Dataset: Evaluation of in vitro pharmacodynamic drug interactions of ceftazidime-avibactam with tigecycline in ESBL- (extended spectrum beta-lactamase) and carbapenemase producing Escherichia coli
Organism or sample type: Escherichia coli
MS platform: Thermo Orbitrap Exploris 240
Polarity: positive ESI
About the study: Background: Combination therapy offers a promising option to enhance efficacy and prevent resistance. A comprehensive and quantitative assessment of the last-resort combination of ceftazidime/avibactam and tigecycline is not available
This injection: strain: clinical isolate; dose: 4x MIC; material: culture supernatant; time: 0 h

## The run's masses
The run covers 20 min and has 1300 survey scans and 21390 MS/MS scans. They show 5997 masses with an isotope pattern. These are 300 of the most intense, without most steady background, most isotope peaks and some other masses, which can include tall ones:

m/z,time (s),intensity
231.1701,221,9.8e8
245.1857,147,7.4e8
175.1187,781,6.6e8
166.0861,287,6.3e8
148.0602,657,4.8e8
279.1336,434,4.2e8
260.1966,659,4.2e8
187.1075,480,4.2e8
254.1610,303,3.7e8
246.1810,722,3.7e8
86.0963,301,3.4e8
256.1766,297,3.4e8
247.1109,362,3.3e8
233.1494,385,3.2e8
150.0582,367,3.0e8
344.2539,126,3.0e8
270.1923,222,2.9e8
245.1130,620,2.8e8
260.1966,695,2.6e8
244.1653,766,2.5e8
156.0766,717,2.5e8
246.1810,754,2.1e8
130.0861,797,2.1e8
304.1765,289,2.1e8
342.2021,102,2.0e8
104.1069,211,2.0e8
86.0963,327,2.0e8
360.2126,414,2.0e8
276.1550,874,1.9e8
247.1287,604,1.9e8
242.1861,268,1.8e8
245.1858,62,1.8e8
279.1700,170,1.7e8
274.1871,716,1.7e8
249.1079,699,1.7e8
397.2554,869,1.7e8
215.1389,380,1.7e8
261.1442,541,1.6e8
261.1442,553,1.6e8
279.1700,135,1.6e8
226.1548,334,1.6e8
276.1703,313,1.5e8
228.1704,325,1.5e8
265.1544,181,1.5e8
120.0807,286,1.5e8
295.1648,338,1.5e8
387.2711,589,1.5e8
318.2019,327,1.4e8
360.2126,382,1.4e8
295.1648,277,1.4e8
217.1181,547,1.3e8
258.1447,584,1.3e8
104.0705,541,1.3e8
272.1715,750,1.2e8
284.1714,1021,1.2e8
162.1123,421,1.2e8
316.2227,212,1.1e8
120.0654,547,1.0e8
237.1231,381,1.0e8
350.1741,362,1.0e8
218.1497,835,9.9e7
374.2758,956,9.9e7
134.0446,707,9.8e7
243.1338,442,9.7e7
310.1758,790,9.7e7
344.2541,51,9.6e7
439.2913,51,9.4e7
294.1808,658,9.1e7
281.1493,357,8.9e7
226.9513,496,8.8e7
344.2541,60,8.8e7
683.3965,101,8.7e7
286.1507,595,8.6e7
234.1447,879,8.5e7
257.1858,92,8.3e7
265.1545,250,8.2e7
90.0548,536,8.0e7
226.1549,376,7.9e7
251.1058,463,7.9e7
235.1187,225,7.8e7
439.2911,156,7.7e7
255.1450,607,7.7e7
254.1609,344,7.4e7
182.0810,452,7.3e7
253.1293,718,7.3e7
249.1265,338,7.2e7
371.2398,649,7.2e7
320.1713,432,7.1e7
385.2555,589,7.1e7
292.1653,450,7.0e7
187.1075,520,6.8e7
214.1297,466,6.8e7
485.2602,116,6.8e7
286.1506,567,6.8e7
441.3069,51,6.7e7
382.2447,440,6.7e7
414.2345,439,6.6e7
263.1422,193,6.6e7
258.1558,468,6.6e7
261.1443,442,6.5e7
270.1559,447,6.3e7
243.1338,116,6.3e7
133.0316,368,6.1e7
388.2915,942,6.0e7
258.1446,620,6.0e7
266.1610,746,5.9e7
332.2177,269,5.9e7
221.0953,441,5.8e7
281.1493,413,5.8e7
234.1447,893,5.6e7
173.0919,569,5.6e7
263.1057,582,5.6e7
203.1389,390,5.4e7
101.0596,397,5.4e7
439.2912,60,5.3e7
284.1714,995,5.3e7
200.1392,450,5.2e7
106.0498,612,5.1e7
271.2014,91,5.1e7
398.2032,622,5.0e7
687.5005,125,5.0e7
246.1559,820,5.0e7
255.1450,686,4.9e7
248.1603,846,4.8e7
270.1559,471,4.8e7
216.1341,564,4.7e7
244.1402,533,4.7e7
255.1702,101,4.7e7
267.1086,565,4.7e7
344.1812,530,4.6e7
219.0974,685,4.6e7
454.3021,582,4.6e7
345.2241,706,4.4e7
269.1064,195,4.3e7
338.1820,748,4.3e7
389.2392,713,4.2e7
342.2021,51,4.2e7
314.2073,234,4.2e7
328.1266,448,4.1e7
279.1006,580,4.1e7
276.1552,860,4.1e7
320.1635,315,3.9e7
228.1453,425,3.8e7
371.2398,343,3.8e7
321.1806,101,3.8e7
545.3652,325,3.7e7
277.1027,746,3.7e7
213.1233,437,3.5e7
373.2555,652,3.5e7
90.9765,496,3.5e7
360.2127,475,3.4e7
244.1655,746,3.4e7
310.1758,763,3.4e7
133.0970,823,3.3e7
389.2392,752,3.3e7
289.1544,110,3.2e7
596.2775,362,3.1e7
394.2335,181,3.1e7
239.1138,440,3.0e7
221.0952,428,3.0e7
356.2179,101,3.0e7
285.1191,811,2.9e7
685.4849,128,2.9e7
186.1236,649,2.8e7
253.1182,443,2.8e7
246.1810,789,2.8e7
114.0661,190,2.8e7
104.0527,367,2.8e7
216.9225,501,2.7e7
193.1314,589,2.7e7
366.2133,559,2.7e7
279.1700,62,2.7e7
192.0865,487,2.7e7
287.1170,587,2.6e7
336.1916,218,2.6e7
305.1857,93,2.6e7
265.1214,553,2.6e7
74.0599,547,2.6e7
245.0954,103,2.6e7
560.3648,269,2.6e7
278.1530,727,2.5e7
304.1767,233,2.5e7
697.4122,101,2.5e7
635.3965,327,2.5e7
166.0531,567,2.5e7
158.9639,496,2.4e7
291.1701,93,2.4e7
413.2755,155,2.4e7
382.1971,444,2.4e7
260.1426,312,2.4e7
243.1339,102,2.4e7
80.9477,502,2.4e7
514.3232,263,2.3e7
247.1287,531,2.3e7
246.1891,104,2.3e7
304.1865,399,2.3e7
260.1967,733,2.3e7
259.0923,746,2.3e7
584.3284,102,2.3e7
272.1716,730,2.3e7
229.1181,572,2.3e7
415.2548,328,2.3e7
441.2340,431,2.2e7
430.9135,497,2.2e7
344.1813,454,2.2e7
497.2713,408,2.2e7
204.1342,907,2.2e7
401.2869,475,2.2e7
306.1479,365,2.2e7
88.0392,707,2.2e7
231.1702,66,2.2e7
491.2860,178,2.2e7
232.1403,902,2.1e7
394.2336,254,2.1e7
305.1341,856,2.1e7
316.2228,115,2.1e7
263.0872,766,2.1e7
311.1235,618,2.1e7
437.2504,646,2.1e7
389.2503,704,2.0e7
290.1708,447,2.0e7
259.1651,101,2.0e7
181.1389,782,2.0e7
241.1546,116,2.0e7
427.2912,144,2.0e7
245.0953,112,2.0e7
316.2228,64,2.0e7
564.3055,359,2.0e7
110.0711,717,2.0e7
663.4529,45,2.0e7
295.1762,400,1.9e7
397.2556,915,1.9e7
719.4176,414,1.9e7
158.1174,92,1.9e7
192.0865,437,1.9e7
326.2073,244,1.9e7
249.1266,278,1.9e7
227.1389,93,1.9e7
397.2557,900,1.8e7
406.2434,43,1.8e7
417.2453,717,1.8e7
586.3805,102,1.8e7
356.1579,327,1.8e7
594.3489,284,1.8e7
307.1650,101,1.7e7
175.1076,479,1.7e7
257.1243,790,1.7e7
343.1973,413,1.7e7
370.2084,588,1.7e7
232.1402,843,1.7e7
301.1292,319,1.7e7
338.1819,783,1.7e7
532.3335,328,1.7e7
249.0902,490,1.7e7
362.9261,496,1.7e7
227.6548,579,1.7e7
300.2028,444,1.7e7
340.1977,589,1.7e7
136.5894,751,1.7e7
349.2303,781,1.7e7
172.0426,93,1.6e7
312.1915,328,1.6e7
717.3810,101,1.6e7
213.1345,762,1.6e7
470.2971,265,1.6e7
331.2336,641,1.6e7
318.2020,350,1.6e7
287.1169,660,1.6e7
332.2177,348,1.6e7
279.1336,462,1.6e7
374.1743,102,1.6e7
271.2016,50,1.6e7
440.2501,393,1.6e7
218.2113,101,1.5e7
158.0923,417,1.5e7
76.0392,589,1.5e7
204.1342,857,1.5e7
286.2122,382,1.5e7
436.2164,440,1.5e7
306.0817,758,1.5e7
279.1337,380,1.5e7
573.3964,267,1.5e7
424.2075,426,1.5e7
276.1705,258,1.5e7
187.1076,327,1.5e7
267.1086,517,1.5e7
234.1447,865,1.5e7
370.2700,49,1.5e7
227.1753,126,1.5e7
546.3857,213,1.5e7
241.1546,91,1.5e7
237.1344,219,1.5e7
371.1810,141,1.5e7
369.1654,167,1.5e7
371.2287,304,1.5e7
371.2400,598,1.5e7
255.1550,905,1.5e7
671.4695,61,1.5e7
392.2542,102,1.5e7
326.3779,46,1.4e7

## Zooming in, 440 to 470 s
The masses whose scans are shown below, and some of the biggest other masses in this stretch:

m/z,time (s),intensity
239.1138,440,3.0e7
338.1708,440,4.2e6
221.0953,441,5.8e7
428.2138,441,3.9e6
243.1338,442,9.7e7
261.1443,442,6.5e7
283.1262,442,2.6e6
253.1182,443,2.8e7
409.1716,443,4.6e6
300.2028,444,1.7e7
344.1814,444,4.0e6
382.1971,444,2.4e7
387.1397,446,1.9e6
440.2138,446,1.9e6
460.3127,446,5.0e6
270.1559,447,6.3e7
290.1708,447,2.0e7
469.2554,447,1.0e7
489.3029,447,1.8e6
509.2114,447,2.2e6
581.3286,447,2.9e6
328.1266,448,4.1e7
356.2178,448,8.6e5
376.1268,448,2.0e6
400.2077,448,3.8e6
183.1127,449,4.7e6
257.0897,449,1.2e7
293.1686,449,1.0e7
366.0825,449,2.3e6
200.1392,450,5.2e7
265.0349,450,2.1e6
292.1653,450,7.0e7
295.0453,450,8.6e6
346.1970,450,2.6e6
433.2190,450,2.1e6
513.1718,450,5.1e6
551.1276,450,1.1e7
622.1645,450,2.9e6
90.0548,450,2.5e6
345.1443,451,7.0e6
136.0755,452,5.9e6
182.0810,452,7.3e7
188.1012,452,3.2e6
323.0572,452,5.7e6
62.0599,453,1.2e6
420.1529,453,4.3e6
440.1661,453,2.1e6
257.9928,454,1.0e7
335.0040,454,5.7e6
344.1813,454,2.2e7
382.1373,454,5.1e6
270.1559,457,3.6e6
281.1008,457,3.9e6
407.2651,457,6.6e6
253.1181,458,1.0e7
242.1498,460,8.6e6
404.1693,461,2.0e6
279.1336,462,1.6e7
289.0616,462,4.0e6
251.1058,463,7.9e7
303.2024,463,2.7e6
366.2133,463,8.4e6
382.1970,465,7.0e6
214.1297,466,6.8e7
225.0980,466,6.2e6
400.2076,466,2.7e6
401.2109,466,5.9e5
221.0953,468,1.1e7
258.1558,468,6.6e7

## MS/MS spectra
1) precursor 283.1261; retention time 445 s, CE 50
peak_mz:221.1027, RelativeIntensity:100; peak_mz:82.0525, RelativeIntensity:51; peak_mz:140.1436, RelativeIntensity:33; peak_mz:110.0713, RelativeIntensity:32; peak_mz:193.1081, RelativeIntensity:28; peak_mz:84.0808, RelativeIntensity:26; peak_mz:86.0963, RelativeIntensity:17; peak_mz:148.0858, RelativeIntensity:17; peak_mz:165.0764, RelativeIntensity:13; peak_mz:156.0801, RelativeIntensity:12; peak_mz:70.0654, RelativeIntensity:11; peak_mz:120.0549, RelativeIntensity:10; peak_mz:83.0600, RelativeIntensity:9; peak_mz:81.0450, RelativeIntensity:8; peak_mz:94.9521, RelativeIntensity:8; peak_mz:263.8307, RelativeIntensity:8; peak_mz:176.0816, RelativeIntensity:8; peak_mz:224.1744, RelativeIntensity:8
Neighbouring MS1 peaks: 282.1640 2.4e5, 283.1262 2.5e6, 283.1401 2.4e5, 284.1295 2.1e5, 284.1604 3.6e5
C11H20N2NaO5+; most likely C11H20N2O5 as [M+Na]+. No structure assigned. Likely class: Carboxylic acids and derivatives. A better scan would help confirm this.
Annotated peaks: 70.0654 = C4H8N+ | 81.0450 = C4H5N2+ | 83.0600 = C4H7N2+ | 84.0808 = C5H10N+ | 86.0963 = C5H12N+ | 140.1436 = C9H18N+ | 165.0764 = C6H13O5+

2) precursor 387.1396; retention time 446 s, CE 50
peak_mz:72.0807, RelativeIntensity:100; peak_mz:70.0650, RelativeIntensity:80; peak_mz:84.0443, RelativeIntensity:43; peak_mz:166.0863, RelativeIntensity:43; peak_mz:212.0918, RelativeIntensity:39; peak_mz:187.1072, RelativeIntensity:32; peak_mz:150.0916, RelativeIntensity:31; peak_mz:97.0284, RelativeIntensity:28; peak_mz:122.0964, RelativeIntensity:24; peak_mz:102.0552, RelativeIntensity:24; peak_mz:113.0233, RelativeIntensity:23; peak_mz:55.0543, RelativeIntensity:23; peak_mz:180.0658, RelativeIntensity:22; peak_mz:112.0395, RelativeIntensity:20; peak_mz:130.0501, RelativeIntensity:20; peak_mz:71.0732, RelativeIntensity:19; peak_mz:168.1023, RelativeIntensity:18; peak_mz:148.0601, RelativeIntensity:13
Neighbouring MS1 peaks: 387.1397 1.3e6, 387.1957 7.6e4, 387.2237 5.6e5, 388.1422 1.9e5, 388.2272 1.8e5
Best ion formula, uncertain: C16H23N2O9+.
Annotated peaks: 55.0543 = C4H7+ | 70.0650 = C4H8N+ | 72.0807 = C4H10N+ | 84.0443 = C4H6NO+ | 97.0284 = C5H5O2+ | 102.0552 = C4H8NO2+ | 112.0395 = C5H6NO2+ | 113.0233 = C5H5O3+ | 122.0964 = C8H12N+ | 130.0501 = C5H8NO3+ | 148.0601 = C5H10NO4+ | 150.0916 = C9H12NO+ | 166.0863 = C9H12NO2+ | 168.1023 = C9H14NO2+ | 180.0658 = C9H10NO3+ | 187.1072 = C8H15N2O3+ | 212.0918 = C10H14NO4+

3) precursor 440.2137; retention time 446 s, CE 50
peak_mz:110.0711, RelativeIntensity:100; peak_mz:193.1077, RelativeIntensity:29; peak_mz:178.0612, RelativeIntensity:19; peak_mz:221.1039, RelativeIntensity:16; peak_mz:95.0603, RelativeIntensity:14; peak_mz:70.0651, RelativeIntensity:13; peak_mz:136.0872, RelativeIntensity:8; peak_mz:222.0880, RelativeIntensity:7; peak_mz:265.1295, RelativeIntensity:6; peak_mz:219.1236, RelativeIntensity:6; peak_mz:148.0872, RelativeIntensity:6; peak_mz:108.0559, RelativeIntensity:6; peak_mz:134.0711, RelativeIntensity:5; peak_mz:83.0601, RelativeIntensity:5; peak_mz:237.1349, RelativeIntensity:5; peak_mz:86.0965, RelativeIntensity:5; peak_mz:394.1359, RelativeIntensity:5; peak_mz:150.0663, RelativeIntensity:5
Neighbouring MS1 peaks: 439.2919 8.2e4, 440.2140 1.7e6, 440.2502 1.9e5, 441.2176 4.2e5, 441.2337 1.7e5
Best ion formula, uncertain: C19H30N5O7+.
Annotated peaks: 70.0651 = C4H8N+ | 83.0601 = C4H7N2+ | 86.0965 = C5H12N+ | 95.0603 = C5H7N2+ | 108.0559 = C5H6N3+ | 110.0711 = C5H8N3+ | 134.0711 = C7H8N3+ | 136.0872 = C7H10N3+ | 148.0872 = C8H10N3+ | 150.0663 = C7H8N3O+ | 178.0612 = C8H8N3O2+ | 219.1236 = C11H15N4O+ | 221.1039 = C10H13N4O2+ | 222.0880 = C10H12N3O3+ | 237.1349 = C11H17N4O2+ | 265.1295 = C12H17N4O3+

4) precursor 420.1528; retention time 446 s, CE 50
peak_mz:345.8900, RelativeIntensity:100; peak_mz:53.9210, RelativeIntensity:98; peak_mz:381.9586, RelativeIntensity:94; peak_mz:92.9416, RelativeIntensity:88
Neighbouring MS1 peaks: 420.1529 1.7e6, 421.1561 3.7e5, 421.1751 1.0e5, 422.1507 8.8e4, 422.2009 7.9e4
Composition C18H27KN3O6+; not identified further. Another ion of the same compound would help confirm this. Some main peaks are unassigned, so the spectrum may be mixed.

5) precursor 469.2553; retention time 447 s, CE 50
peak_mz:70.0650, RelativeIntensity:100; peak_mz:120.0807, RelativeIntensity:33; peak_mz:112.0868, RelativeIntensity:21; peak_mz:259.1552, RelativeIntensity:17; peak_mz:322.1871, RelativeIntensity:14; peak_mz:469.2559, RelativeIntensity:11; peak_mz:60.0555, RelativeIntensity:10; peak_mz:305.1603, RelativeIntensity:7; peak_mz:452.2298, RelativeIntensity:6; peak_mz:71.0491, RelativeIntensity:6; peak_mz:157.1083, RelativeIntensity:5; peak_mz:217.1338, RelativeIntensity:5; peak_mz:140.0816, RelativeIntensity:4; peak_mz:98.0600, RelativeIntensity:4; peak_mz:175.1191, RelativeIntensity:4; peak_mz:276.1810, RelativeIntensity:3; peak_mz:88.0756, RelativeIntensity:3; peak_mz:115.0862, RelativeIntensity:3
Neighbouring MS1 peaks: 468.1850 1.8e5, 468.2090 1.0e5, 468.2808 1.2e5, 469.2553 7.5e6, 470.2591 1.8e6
[M+H]+ of C24H32N6O4; probably Arg-Phe-Phe, NC(N)=NCCCC(N)C(=O)NC(Cc1ccccc1)C(=O)NC(Cc1ccccc1)C(=O)O or a near isomer.
Annotated peaks: 70.0650 = C4H8N+ | 71.0491 = C4H7O+ | 112.0868 = C5H10N3+ | 120.0807 = C8H10N+ | 140.0816 = C6H10N3O+ | 157.1083 = C6H13N4O+ | 217.1338 = C13H17N2O+ | 259.1552 = C14H19N4O+ | 305.1603 = C15H21N4O3+ | 322.1871 = C15H24N5O3+ | 452.2298 = C24H30N5O4+ | 469.2559 = precursor

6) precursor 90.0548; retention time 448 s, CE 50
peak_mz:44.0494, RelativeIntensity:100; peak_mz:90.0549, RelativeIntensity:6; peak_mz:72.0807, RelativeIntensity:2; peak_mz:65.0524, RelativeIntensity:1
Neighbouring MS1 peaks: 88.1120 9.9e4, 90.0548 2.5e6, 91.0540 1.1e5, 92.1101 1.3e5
C3H8NO2+; most likely C3H7NO2 as [M+H]+. No structure assigned.
Annotated peaks: 44.0494 = C2H6N+ | 90.0549 = precursor
Structure candidates for C3H7NO2 [M+H]+, most likely first: 34% Alanine, CC(N)C(=O)O | 66% something else

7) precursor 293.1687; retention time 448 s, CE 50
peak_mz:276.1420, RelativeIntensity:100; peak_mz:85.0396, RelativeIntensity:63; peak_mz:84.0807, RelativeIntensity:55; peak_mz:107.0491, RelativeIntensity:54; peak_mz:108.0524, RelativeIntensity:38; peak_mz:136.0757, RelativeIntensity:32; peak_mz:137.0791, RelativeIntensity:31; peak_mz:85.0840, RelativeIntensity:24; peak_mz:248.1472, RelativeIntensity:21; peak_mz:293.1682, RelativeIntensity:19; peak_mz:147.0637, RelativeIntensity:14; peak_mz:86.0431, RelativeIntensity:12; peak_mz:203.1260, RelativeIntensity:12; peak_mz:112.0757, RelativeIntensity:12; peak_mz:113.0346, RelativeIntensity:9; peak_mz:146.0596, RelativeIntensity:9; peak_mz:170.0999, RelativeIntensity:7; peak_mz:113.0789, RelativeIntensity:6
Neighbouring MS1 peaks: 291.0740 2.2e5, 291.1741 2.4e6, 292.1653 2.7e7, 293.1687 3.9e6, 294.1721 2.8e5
C15H22N3O3+; most likely C15H21N3O3 as [M+H]+. No structure assigned. Likely class: Carboxylic acids and derivatives. The selected precursor is its M+1 isotope peak.

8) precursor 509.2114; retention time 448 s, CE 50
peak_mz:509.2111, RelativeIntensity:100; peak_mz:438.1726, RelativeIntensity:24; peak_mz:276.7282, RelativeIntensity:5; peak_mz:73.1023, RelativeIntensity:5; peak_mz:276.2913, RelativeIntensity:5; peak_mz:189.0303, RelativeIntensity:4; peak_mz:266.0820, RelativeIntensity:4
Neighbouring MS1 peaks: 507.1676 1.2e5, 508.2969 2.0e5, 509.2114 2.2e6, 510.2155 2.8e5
Best ion formula, uncertain: C23H30N6NaO6+. A better scan would help confirm this.

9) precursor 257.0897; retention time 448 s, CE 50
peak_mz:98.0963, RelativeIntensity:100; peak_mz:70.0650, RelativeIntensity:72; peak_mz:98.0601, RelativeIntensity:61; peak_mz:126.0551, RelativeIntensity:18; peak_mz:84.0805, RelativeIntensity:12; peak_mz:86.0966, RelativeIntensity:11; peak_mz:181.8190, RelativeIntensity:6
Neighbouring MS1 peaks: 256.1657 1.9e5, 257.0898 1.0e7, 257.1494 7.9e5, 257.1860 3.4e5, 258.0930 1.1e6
C9H18KN2O4+; most likely C9H18N2O4 as [M+K]+. No structure assigned. Likely class: Carboxylic acids and derivatives. Another ion of the same compound would help confirm this.
Annotated peaks: 70.0650 = C4H8N+ | 84.0805 = C5H10N+ | 86.0966 = C5H12N+ | 98.0601 = C5H8NO+ | 98.0963 = C6H12N+ | 126.0551 = C6H8NO2+

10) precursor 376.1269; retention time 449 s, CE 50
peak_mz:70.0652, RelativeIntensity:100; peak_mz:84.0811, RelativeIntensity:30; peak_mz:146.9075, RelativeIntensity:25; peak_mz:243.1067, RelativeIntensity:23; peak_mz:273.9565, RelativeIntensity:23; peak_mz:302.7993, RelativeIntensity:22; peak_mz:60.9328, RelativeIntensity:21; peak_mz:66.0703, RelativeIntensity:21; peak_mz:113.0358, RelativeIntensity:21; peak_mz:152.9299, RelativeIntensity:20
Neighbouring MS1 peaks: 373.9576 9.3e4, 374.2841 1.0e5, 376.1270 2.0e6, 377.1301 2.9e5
Composition C16H23KN3O5+; not identified further. Another ion of the same compound would help confirm this. Some main peaks are unassigned, so the spectrum may be mixed.

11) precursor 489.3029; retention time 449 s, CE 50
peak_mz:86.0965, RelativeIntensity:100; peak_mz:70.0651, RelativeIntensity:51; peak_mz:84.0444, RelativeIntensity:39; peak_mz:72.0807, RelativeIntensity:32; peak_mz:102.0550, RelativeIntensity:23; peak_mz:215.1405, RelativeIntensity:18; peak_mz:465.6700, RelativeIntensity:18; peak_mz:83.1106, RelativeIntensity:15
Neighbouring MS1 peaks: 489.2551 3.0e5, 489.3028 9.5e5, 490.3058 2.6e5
By mass alone: 102.0550 C4H8NO2+, 86.0965 C5H12N+, 84.0444 C4H6NO+, 72.0807 C4H10N+, 70.0651 C4H8N+. Commonly read as 86.0965 (leucine or isoleucine immonium), 84.0444 (glutamate or glutamine fragment), 70.0651 (proline immonium), though other structures fit.

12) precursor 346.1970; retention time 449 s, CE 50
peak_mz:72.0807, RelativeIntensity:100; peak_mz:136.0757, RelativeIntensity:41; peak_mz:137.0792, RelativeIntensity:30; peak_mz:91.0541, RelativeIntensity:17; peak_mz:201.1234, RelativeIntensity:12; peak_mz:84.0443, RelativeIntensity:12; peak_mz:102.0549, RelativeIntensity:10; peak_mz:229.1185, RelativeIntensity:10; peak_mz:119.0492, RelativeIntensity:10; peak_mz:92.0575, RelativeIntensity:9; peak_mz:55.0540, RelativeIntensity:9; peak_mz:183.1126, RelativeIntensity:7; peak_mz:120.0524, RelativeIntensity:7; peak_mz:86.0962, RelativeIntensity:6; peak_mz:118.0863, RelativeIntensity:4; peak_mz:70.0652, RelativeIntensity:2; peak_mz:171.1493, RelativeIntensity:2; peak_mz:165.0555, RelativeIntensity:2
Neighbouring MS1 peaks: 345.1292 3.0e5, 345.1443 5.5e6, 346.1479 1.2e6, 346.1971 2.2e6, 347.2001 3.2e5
Tentatively Glu-Val-Val, CC(C)C(NC(=O)C(NC(=O)C(N)CCC(=O)O)C(C)C)C(=O)O or a related isomer (C15H27N3O6, [M+H]+).
Annotated peaks: 55.0540 = C4H7+ | 72.0807 = C4H10N+ | 84.0443 = C4H6NO+ | 86.0962 = C5H12N+ | 91.0541 = C7H7+ | 102.0549 = C4H8NO2+ | 118.0863 = C5H12NO2+ | 119.0492 = C8H7O+ | 136.0757 = C8H10NO+ | 183.1126 = C9H15N2O2+ | 201.1234 = C9H17N2O3+ | 229.1185 = C10H17N2O4+
Structure candidates for C15H27N3O6 [M+H]+, most likely first: 9% Glu-Val-Val, CC(C)C(NC(=O)C(NC(=O)C(N)CCC(=O)O)C(C)C)C(=O)O | 8% Val-Glu-Val, CC(C)C(N)C(=O)NC(CCC(=O)O)C(=O)NC(C(=O)O)C(C)C | 4% Val-Val-Glu, CC(C)C(N)C(=O)NC(C(=O)NC(CCC(=O)O)C(=O)O)C(C)C | 79% something else

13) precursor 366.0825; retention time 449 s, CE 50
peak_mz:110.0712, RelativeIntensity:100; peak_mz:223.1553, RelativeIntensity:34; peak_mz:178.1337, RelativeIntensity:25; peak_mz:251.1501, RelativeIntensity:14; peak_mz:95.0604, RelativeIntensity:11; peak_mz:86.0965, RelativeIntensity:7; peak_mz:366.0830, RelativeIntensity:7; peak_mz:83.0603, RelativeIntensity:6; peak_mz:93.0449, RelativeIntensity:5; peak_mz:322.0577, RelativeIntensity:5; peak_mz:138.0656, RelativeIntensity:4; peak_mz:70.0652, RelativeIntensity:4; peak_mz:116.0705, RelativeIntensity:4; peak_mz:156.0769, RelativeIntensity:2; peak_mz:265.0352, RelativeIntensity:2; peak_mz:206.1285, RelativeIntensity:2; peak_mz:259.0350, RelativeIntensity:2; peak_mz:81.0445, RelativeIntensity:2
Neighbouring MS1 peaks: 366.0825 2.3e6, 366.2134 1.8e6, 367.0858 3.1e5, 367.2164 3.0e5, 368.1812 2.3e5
By mass alone: 110.0712 C5H8N3+, 95.0604 C5H7N2+, 93.0449 C5H5N2+, 86.0965 C5H12N+, 83.0603 C4H7N2+. Commonly read as 110.0712 (histidine immonium), though other structures fit.

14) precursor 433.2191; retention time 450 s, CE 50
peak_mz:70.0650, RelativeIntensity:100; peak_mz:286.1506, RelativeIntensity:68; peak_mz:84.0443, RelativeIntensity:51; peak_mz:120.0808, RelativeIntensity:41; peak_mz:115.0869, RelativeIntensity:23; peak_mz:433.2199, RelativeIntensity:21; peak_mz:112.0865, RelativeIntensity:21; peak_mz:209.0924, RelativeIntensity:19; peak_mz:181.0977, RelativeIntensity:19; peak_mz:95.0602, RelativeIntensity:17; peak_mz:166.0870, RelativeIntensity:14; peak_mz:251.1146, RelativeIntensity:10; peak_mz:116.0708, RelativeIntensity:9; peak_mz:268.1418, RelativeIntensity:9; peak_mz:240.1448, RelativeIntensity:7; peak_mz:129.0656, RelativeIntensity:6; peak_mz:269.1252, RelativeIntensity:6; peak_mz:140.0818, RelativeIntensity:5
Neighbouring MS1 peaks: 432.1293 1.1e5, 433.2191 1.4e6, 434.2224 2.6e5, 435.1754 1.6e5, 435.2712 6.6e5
C20H29N6O5+; most likely C20H28N6O5 as [M+H]+. No structure assigned.
Annotated peaks: 70.0650 = C4H8N+ | 84.0443 = C4H6NO+ | 95.0602 = C5H7N2+ | 112.0865 = C5H10N3+ | 115.0869 = C5H11N2O+ | 116.0708 = C5H10NO2+ | 120.0808 = C8H10N+ | 129.0656 = C5H9N2O2+ | 140.0818 = C6H10N3O+ | 166.0870 = C9H12NO2+ | 181.0977 = C9H13N2O2+ | 209.0924 = C10H13N2O3+ | 240.1448 = C10H18N5O2+ | 286.1506 = C11H20N5O4+ | 433.2199 = precursor
Structure candidates for C20H28N6O5 [M+H]+, most likely first: 13% N=C(N)NCCCC(NC(=O)C1CCC(=O)N1)C(=O)NC(Cc1ccccc1)C(=O)O (in silico) | 87% something else

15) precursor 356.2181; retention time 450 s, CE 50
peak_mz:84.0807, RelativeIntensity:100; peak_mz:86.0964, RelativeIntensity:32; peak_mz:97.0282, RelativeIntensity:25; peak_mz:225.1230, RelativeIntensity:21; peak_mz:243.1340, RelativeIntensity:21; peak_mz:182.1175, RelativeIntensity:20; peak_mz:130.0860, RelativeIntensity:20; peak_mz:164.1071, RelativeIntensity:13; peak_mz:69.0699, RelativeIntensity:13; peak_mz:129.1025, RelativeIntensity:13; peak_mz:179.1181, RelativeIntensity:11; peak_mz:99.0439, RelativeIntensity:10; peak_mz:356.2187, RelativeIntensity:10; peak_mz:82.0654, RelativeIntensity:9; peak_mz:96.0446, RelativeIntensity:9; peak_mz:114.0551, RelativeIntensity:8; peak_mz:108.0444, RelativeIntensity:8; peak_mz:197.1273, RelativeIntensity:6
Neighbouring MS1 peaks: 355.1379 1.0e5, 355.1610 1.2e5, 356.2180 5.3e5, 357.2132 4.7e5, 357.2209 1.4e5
C17H30N3O5+; most likely C17H29N3O5 as [M+H]+. No structure assigned. Likely class: Carboxylic acids and derivatives.
Annotated peaks: 69.0699 = C5H9+ | 82.0654 = C5H8N+ | 84.0807 = C5H10N+ | 86.0964 = C5H12N+ | 96.0446 = C5H6NO+ | 97.0282 = C5H5O2+ | 99.0439 = C5H7O2+ | 108.0444 = C6H6NO+ | 114.0551 = C5H8NO2+ | 129.1025 = C6H13N2O+ | 130.0860 = C6H12NO2+ | 164.1071 = C10H14NO+ | 179.1181 = C10H15N2O+ | 182.1175 = C10H16NO2+ | 225.1230 = C11H17N2O3+ | 243.1340 = C11H19N2O4+ | 356.2187 = precursor

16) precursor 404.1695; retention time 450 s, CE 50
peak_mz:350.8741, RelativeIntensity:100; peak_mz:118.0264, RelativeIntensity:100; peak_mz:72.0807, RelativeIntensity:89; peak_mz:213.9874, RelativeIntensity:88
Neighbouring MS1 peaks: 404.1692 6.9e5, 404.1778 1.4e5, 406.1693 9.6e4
Best ion formula, uncertain: C17H27KN5O4+. Another ion of the same compound would help confirm this.
Annotated peaks: 72.0807 = C4H10N+

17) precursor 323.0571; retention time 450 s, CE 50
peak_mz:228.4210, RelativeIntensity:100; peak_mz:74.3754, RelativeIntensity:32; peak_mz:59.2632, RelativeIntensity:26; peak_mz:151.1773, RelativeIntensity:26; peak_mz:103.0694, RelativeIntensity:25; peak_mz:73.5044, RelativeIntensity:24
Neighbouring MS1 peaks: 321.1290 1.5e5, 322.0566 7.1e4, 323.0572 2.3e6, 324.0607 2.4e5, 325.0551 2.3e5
Composition C11H16KN4O3S+; not identified further. Another ion of the same compound would help confirm this. Some main peaks are unassigned, so the spectrum may be mixed.

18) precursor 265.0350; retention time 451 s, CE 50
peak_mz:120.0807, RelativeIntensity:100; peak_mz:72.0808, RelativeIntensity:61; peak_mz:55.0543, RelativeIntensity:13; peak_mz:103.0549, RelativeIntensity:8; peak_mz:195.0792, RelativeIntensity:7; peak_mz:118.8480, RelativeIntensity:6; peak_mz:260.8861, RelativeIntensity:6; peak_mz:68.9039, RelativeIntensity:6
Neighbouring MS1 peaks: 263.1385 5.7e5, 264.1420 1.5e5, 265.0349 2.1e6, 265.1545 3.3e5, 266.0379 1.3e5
By mass alone: 55.0543 C4H7+.

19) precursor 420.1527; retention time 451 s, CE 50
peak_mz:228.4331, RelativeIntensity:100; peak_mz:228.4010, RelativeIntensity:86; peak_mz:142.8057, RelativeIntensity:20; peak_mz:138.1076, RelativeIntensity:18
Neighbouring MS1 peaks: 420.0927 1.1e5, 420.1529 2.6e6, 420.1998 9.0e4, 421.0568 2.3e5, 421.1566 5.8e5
Composition C18H27KN3O6+; not identified further. Another ion of the same compound would help confirm this. Some main peaks are unassigned, so the spectrum may be mixed.

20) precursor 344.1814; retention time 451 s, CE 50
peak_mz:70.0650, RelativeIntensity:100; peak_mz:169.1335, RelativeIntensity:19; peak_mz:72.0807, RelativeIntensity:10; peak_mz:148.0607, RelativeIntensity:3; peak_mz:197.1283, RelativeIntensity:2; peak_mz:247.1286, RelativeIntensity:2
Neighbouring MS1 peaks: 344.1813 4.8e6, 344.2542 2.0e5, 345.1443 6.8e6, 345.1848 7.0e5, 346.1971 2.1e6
[M+H]+ of C15H25N3O6; probably Pro-Val-Glu, CC(C)C(NC(=O)C1CCCN1)C(=O)NC(CCC(=O)O)C(=O)O or a near isomer.
Annotated peaks: 70.0650 = C4H8N+ | 72.0807 = C4H10N+ | 169.1335 = C9H17N2O+

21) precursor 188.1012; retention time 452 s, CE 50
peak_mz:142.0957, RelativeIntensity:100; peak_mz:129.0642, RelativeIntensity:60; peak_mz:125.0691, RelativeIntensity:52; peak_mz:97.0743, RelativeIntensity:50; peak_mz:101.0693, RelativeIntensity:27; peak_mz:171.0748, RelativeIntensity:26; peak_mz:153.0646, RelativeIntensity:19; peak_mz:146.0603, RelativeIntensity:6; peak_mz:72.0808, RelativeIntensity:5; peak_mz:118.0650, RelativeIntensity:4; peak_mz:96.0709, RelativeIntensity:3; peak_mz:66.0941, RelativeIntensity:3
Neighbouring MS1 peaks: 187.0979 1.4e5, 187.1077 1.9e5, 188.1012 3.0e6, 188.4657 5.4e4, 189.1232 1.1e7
Precursor loses NH3 to 171.0748, H2O + NH3 to 153.0646, CH2O2 to 142.0957.

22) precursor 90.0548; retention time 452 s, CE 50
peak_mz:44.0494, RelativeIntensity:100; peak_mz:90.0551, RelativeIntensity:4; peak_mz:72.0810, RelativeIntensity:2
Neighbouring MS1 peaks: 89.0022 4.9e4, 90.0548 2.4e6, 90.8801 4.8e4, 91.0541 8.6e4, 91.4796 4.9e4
[M+H]+ of C3H7NO2; best candidate, uncertain: Alanine, CC(N)C(=O)O. Likely class: Carboxylic acids and derivatives.
Annotated peaks: 44.0494 = C2H6N+ | 90.0551 = precursor
Structure candidates for C3H7NO2 [M+H]+, most likely first: 51% Alanine, CC(N)C(=O)O | 13% Sarcosine, CNCC(=O)O | 36% something else

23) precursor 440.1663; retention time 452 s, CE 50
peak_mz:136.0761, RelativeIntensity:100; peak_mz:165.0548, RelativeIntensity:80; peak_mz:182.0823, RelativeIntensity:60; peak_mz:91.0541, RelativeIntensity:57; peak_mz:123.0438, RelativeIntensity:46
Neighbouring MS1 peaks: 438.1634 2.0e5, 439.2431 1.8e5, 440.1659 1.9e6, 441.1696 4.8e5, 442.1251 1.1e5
Best ion formula, uncertain: C19H26N3O9+.
Annotated peaks: 91.0541 = C7H7+ | 123.0438 = C7H7O2+ | 136.0761 = C8H10NO+ | 165.0548 = C9H9O3+
Structure candidates for C19H25N3O9 [M+H]+, most likely first: 10% Glu-Glu-Tyr, NC(CCC(=O)O)C(=O)NC(CCC(=O)O)C(=O)NC(Cc1ccc(O)cc1)C(=O)O | 90% something else

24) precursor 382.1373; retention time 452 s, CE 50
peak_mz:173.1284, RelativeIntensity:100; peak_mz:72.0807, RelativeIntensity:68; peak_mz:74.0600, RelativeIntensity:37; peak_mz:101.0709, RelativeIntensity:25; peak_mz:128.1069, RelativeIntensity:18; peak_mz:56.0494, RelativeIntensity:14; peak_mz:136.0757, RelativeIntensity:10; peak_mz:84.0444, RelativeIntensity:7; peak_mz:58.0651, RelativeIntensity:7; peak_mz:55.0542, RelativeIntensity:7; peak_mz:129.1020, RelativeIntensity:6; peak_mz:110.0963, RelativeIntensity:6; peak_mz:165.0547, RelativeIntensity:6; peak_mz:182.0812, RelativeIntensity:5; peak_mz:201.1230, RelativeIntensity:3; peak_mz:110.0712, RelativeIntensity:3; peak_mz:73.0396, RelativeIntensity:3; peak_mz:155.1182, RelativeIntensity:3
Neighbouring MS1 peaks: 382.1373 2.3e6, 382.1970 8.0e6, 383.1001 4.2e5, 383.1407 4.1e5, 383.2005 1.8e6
Appears at about the same time as scan 20, and together they fit one molecule, C15H25N3O6, as [M+H]+ there and [M+K]+ here. Tentatively Pro-Val-Glu, CC(C)C(NC(=O)C1CCCN1)C(=O)NC(CCC(=O)O)C(=O)O or a related isomer (C15H25N3O6, [M+K]+). Another ion of the same compound would help confirm this. The spectrum may be mixed.
Annotated peaks: 55.0542 = C4H7+ | 56.0494 = C3H6N+ | 58.0651 = C3H8N+ | 72.0807 = C4H10N+ | 74.0600 = C3H8NO+ | 84.0444 = C4H6NO+ | 101.0709 = C4H9N2O+ | 110.0963 = C7H12N+ | 128.1069 = C7H14NO+ | 129.1020 = C6H13N2O+ | 136.0757 = C8H10NO+ | 165.0547 = C9H9O3+ | 173.1284 = C8H17N2O2+ | 182.0812 = C9H12NO3+

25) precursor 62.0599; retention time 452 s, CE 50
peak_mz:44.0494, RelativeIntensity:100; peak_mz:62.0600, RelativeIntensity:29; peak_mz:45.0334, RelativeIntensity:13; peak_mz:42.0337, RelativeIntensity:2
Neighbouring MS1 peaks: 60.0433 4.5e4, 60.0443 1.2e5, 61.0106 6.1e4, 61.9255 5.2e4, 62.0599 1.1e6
Best structure, with high confidence: Ethanolamine, NCCO (C2H7NO, [M+H]+). Likely class: Organonitrogen compounds.
Annotated peaks: 44.0494 = C2H6N+ | 45.0334 = C2H5O+ | 62.0600 = precursor
Structure candidates for C2H7NO [M+H]+, most likely first: 94% Ethanolamine, NCCO | 6% something else

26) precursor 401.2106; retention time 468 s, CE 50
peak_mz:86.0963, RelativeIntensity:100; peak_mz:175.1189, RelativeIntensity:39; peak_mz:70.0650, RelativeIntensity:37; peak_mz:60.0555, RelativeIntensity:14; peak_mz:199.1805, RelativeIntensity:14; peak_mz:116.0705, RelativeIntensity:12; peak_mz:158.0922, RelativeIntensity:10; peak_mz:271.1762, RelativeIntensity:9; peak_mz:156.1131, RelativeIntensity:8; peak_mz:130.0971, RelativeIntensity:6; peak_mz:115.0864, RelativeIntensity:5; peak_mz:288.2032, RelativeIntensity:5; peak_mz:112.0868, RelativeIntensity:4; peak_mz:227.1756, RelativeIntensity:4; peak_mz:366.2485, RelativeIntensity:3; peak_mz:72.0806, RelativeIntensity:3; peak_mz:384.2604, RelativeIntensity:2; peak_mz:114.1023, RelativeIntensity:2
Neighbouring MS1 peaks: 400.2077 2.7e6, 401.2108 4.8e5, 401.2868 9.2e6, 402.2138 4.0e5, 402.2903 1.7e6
By mass alone: 158.0922 C6H12N3O2+, 156.1131 C7H14N3O+, 130.0971 C5H12N3O+, 116.0705 C5H10NO2+, 115.0864 C5H11N2O+, 86.0963 C5H12N+, 70.0650 C4H8N+. Commonly read as 86.0963 (leucine or isoleucine immonium), 70.0650 (proline immonium), though other structures fit. The spectrum may be mixed.

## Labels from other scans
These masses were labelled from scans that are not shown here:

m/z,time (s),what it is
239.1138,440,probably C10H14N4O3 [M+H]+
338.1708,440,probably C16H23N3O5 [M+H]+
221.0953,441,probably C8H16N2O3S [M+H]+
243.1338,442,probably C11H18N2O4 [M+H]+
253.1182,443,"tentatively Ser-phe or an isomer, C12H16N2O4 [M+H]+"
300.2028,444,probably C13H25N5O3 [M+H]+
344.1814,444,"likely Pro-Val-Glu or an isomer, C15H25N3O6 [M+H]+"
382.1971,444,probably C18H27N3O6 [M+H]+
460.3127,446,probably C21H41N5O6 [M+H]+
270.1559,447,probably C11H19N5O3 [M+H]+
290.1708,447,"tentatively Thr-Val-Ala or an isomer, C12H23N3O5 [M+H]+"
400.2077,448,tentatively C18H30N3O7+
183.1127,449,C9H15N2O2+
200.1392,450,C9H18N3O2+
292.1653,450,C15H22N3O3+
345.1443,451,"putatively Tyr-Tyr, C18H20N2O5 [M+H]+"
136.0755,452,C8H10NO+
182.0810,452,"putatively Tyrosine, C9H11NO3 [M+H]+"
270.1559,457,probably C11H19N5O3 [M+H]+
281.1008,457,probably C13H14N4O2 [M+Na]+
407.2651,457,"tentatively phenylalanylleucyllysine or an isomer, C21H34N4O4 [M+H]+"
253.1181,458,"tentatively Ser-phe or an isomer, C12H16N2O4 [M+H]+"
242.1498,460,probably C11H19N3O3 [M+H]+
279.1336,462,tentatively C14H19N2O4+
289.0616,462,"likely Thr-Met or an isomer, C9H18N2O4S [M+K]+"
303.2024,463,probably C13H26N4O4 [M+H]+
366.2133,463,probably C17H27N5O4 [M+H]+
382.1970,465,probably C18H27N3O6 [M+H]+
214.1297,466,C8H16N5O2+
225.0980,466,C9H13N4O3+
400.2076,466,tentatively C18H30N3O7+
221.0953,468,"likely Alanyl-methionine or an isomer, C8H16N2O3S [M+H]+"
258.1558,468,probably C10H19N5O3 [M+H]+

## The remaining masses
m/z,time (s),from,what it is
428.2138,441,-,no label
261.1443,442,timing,probably [M+H]+ of the molecule that gives 283.1262 (C11H20N2O5)
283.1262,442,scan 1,probably C11H20N2O5 [M+Na]+
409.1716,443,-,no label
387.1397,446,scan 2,tentatively C16H23N2O9+
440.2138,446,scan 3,tentatively C19H30N5O7+
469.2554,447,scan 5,"likely Arg-Phe-Phe or an isomer, C24H32N6O4 [M+H]+"
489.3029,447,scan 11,no label
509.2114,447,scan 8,tentatively C23H30N6NaO6+
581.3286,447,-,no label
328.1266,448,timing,probably [M+K]+ of the molecule that gives 290.1708 (tentatively Thr-Val-Ala or an isomer)
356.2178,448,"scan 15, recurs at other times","probably C17H29N3O5 [M+H]+ (perhaps background, or a peak's tail)"
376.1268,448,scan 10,probably C16H23KN3O5+ (the spectrum may be mixed)
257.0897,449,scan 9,probably C9H18N2O4 [M+K]+
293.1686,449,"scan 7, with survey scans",probably an isotope peak of 292.1653
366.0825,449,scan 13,no label
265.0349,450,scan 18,no label
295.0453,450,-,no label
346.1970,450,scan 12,"tentatively Glu-Val-Val or an isomer, C15H27N3O6 [M+H]+"
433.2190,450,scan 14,probably C20H28N6O5 [M+H]+
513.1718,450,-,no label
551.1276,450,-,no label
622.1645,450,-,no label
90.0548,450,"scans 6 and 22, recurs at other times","tentatively Alanine, C3H7NO2 [M+H]+ (perhaps background, or a peak's tail)"
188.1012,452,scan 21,no label
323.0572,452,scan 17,probably C11H16KN4O3S+ (the spectrum may be mixed)
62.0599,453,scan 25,"Ethanolamine, C2H7NO [M+H]+"
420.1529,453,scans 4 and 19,probably C18H27KN3O6+ (the spectrum may be mixed)
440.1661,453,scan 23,tentatively C19H26N3O9+
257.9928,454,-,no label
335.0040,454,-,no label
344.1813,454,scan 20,"likely Pro-Val-Glu or an isomer, C15H25N3O6 [M+H]+"
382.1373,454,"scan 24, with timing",probably [M+K]+ of the molecule that gives 344.1813 (likely Pro-Val-Glu or an isomer)
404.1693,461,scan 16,tentatively C17H27KN5O4+
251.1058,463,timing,probably [M+H]+ of the molecule that gives 289.0616 (likely Thr-Met or an isomer)
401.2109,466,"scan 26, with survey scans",probably an isotope peak of 400.2076

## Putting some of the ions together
- At 442 s, 2 masses probably come from one molecule, C11H20N2O5: 283.1262 [M+Na]+ and 261.1443 [M+H]+.
- At 447 s, 2 masses probably come from one molecule, tentatively Thr-Val-Ala or an isomer (C12H23N3O5): 290.1708 [M+H]+ and 328.1266 [M+K]+.
- At 454 s, 2 masses probably come from one molecule, likely Pro-Val-Glu or an isomer (C15H25N3O6): 344.1813 [M+H]+ and 382.1373 [M+K]+.
- At 462 s, 2 masses probably come from one molecule, likely Thr-Met or an isomer (C9H18N2O4S): 289.0616 [M+K]+ and 251.1058 [M+H]+.